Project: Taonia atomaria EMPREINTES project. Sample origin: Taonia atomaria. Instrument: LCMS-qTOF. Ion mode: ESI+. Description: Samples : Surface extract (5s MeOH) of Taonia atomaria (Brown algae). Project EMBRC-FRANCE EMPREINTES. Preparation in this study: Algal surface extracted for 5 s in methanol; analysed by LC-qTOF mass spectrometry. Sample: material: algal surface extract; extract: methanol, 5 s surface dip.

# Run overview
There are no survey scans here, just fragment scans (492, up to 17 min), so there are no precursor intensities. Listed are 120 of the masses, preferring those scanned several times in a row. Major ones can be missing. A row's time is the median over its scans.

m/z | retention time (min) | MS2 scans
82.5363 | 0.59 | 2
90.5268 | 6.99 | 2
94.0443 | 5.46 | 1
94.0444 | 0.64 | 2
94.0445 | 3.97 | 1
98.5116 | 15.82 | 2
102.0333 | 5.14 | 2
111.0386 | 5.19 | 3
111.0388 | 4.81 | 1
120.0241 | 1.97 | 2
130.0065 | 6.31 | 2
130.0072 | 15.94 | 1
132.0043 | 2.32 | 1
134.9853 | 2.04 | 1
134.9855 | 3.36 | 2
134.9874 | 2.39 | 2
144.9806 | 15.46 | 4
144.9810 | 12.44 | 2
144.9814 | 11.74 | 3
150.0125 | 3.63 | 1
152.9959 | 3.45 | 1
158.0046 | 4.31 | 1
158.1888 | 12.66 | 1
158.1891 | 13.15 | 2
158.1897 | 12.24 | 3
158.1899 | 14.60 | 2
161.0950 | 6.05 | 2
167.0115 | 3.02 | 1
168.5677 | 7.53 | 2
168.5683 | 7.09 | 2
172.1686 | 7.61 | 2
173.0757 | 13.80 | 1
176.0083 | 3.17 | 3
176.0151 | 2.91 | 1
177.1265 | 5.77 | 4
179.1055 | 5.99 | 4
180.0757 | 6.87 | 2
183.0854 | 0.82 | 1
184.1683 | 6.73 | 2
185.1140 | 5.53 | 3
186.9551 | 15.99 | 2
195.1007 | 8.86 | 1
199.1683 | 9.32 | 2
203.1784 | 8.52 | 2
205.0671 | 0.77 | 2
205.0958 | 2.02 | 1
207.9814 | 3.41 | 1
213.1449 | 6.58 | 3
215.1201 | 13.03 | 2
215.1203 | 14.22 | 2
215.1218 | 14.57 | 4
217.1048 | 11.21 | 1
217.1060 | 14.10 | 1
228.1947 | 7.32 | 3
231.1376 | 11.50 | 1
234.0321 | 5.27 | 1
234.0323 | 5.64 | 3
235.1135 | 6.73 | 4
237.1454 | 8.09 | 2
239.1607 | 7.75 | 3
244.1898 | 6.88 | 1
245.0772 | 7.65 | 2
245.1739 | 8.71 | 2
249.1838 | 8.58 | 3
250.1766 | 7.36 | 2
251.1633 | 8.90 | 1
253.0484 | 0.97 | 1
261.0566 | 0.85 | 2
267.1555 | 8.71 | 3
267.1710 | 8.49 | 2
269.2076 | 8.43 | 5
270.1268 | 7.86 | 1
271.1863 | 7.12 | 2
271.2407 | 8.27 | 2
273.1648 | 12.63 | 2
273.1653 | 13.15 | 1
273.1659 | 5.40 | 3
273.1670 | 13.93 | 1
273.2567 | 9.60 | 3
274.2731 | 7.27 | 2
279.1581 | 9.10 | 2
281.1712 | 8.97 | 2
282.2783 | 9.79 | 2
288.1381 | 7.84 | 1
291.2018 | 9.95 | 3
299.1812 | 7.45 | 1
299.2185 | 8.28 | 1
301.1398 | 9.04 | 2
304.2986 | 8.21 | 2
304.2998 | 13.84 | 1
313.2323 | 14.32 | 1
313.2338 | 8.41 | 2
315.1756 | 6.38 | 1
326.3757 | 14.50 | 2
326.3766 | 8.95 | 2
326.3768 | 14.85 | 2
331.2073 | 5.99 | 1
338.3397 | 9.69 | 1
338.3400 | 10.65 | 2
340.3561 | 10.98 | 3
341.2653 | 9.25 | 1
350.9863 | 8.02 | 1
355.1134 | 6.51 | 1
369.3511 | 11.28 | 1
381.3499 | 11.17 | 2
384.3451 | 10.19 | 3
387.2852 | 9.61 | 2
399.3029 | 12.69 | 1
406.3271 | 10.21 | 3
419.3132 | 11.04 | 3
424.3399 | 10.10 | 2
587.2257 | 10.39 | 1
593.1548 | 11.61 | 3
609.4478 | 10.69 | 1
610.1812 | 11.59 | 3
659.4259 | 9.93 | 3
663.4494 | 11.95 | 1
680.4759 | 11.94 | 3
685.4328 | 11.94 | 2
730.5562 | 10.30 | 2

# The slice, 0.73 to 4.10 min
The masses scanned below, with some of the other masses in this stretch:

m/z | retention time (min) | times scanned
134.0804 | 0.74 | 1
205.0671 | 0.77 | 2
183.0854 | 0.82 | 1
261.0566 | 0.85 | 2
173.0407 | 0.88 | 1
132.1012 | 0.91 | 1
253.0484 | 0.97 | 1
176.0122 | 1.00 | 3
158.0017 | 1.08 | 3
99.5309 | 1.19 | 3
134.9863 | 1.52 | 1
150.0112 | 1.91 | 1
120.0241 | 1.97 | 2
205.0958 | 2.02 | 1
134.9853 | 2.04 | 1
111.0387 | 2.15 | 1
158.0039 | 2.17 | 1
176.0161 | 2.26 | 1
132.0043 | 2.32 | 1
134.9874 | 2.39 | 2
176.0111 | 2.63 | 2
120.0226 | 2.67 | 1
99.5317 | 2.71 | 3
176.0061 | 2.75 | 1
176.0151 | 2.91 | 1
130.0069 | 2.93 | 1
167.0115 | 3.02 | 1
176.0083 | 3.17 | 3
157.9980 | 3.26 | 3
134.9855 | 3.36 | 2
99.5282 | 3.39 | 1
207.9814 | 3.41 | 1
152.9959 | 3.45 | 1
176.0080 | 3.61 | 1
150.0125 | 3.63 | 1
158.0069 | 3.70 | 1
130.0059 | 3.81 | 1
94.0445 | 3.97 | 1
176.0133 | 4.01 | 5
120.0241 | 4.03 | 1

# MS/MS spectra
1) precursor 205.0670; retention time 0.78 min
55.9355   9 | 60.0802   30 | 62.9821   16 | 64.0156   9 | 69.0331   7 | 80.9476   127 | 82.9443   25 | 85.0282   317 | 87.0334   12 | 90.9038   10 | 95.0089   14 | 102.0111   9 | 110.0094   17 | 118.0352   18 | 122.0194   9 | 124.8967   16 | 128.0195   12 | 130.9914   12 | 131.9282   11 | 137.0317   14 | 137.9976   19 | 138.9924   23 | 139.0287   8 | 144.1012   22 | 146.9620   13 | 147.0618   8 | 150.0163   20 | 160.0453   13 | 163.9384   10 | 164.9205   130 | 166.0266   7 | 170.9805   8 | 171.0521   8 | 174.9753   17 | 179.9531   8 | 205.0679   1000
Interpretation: [M+Na]+ of C6H14O6; probably Mannitol, OCC(O)C(O)C(O)C(O)CO or a near isomer. Class: Organooxygen compounds.
Annotated peaks:
205.0679: precursor
85.0282: C4H5O2+

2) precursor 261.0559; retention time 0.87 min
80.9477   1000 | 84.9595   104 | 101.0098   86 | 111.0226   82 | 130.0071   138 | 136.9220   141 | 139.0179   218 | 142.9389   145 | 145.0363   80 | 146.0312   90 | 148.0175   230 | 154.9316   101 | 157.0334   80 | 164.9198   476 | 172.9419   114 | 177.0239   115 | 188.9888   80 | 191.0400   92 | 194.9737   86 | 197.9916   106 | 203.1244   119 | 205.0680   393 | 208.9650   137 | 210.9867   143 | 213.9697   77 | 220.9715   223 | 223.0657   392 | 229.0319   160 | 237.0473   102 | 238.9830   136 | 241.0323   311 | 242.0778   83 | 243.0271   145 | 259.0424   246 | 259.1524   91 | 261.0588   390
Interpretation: Losses from the precursor: CH4O to 229.0319.

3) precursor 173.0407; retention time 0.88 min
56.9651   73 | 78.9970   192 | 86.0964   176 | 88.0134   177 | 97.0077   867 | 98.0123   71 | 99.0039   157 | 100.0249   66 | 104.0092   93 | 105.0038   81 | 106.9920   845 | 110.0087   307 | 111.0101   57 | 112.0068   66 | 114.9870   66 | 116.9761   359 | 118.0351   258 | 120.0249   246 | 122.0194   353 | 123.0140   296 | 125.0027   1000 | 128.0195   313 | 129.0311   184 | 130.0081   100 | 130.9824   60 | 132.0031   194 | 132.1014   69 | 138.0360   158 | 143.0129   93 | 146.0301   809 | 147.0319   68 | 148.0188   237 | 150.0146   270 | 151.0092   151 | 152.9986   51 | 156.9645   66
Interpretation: Losses from the precursor: HCN to 146.0301, CH3NO to 128.0195.

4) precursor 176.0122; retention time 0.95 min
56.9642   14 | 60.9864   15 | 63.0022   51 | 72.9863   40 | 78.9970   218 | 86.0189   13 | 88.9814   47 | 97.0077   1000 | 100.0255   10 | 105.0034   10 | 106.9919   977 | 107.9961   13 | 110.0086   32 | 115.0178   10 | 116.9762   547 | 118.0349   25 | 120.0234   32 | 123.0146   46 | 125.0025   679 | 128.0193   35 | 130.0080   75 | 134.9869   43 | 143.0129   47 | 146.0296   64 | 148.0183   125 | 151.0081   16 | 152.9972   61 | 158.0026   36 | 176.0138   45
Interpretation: Losses from the precursor: CO to 148.0183. Ranked ion formulas (unconfirmed): C4H6N3O3S+ 0.57. Top candidate: [M+H]+ of C4H5N3O3S. If C4H6N3O3S+: assigned product ions: 148.0183 C3H6N3O2S+, 134.9869 C2H3N2O3S+, 130.0080 C3H4N3OS+, 116.9762 C2HN2O2S+.

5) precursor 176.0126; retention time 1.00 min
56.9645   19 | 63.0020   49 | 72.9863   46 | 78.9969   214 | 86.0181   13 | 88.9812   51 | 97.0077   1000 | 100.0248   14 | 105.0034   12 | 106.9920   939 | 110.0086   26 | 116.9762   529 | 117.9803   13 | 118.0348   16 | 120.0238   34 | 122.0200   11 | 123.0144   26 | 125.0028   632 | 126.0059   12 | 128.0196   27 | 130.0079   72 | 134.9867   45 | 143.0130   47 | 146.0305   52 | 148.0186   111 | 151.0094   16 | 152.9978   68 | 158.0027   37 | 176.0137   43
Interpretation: Losses from the precursor: CO to 148.0186. Ranked ion formulas (unconfirmed): C4H6N3O3S+ 0.45.

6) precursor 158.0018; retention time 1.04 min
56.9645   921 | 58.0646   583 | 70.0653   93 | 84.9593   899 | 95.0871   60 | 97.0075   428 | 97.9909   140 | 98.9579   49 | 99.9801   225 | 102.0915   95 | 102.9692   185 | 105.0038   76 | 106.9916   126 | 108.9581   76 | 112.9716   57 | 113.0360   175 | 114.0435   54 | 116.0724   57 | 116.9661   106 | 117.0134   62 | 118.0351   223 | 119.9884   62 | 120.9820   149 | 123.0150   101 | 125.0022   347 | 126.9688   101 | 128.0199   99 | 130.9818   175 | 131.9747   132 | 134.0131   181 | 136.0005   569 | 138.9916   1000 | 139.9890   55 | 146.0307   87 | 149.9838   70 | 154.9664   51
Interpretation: Reads as calcium adduct ion (CaC6H7ONa+).

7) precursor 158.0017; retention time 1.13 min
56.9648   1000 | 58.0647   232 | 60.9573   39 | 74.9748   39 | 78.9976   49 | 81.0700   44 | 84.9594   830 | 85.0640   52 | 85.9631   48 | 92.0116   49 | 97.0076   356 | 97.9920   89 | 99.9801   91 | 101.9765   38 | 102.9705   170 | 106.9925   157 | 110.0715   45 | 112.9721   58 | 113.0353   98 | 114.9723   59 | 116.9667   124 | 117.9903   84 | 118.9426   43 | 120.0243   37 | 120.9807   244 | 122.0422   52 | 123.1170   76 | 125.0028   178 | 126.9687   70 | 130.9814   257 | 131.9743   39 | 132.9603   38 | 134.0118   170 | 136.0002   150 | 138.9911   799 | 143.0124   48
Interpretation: Reads as calcium adduct ion (CaC6H7ONa+). This scan alone may not settle the call.

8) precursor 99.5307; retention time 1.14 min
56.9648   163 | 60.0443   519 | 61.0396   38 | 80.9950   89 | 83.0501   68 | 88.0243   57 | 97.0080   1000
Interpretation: Unassigned.

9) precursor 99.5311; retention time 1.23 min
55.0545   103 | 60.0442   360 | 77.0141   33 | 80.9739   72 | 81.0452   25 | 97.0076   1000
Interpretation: Not annotated.

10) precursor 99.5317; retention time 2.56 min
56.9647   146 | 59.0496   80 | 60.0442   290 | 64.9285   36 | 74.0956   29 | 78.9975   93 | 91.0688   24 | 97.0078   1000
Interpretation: Unassigned.

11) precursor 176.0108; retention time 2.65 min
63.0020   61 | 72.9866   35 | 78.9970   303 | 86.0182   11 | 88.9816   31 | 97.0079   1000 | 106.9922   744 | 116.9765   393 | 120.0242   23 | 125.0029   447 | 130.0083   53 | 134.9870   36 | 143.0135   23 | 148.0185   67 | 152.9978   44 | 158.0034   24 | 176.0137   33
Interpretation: Ranked ion formulas (unconfirmed): C4H6N3O3S+ 0.68. Top candidate: [M+H]+ of C4H5N3O3S. If C4H6N3O3S+: fragment formulas: 148.0185 C3H6N3O2S+, 130.0083 C3H4N3OS+, 116.9765 C2HN2O2S+.

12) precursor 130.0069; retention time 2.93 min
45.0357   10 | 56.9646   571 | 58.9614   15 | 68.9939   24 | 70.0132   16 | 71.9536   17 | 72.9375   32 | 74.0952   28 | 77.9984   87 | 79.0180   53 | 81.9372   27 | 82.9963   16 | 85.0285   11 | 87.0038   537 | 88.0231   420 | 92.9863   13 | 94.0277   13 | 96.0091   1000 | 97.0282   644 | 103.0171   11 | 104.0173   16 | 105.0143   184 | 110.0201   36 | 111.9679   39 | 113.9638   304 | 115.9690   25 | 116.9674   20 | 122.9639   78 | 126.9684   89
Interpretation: Fragments with one fitting formula: 79.0180 C5H3O+.

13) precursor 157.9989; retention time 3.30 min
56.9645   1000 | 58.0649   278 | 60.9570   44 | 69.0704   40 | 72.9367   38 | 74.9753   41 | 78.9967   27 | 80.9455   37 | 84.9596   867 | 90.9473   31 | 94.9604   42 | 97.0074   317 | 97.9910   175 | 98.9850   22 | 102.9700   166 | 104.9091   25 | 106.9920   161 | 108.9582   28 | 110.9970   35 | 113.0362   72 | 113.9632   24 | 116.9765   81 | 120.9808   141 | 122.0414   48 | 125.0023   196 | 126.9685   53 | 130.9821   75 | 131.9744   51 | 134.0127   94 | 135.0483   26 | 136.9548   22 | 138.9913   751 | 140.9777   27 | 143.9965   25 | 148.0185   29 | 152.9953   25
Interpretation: Reads as calcium adduct ion (CaC4H5N3Na+).

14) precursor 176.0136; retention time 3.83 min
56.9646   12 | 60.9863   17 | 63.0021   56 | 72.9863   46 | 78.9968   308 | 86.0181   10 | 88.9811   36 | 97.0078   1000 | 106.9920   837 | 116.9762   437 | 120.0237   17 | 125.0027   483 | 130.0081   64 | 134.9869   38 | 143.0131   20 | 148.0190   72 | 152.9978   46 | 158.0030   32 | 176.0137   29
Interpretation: Reads as calcium adduct ion (CaC8H8O2+).

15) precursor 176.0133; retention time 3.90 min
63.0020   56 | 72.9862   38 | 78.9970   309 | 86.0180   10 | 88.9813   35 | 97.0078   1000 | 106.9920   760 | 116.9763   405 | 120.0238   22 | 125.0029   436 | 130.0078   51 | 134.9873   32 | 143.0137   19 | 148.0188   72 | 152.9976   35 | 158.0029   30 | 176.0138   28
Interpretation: Reads as calcium adduct ion (CaC8H8O2+).

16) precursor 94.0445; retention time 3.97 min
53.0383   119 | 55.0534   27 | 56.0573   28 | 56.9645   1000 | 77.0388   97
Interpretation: Not annotated.

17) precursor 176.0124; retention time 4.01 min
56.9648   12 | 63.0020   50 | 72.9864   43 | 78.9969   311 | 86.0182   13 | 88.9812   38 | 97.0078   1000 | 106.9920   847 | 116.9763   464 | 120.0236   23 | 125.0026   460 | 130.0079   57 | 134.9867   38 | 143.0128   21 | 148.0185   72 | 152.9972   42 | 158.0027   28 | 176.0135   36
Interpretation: Ranked ion formulas (unconfirmed): C4H6N3O3S+ 0.57. Top candidate: [M+H]+ of C4H5N3O3S. If C4H6N3O3S+: assigned product ions: 148.0185 C3H6N3O2S+, 130.0079 C3H4N3OS+, 116.9763 C2HN2O2S+.

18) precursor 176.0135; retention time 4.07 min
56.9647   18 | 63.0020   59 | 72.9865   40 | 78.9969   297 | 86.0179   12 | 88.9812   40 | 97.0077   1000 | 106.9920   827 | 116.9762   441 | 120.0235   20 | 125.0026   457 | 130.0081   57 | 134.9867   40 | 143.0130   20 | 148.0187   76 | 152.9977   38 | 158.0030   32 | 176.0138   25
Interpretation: Reads as calcium adduct ion (CaC8H8O2+).

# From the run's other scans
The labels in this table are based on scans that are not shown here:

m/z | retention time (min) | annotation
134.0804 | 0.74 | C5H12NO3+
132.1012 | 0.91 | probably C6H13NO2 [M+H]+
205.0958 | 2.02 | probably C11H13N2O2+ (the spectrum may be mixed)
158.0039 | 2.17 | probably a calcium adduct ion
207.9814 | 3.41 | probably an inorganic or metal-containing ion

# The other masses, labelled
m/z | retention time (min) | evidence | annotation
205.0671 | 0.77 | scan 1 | likely Mannitol or an isomer, C6H14O6 [M+Na]+
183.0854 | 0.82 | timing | probably [M+H]+ of the molecule that gives 205.0671 (likely Mannitol or an isomer)
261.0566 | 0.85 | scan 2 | unknown
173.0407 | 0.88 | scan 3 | unknown
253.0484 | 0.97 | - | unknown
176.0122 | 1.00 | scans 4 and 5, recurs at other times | unknown (perhaps background, or a peak's tail)
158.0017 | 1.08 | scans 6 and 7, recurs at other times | probably a calcium adduct ion (perhaps background, or a peak's tail)
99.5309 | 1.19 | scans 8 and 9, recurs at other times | unknown (perhaps background, or a peak's tail)
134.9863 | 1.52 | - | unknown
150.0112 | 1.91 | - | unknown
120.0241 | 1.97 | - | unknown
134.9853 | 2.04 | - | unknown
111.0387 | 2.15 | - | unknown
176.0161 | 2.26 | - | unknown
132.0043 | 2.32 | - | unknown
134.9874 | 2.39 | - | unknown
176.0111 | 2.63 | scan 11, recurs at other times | unknown (perhaps background, or a peak's tail)
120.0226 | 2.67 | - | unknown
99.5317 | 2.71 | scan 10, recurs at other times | unknown (perhaps background, or a peak's tail)
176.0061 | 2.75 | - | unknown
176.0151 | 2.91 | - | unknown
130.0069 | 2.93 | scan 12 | unknown
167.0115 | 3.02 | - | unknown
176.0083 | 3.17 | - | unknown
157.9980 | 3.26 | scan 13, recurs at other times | probably a calcium adduct ion (perhaps background, or a peak's tail)
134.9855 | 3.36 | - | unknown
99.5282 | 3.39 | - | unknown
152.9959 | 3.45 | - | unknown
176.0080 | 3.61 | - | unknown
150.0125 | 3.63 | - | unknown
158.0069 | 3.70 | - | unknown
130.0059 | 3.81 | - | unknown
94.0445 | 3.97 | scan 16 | unknown
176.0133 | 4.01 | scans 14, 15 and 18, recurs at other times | probably a calcium adduct ion (perhaps background, or a peak's tail)
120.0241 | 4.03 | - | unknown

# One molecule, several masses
- At 0.77 min, 2 masses probably come from one molecule, likely Mannitol or an isomer (C6H14O6): 205.0671 [M+Na]+ and 183.0854 [M+H]+.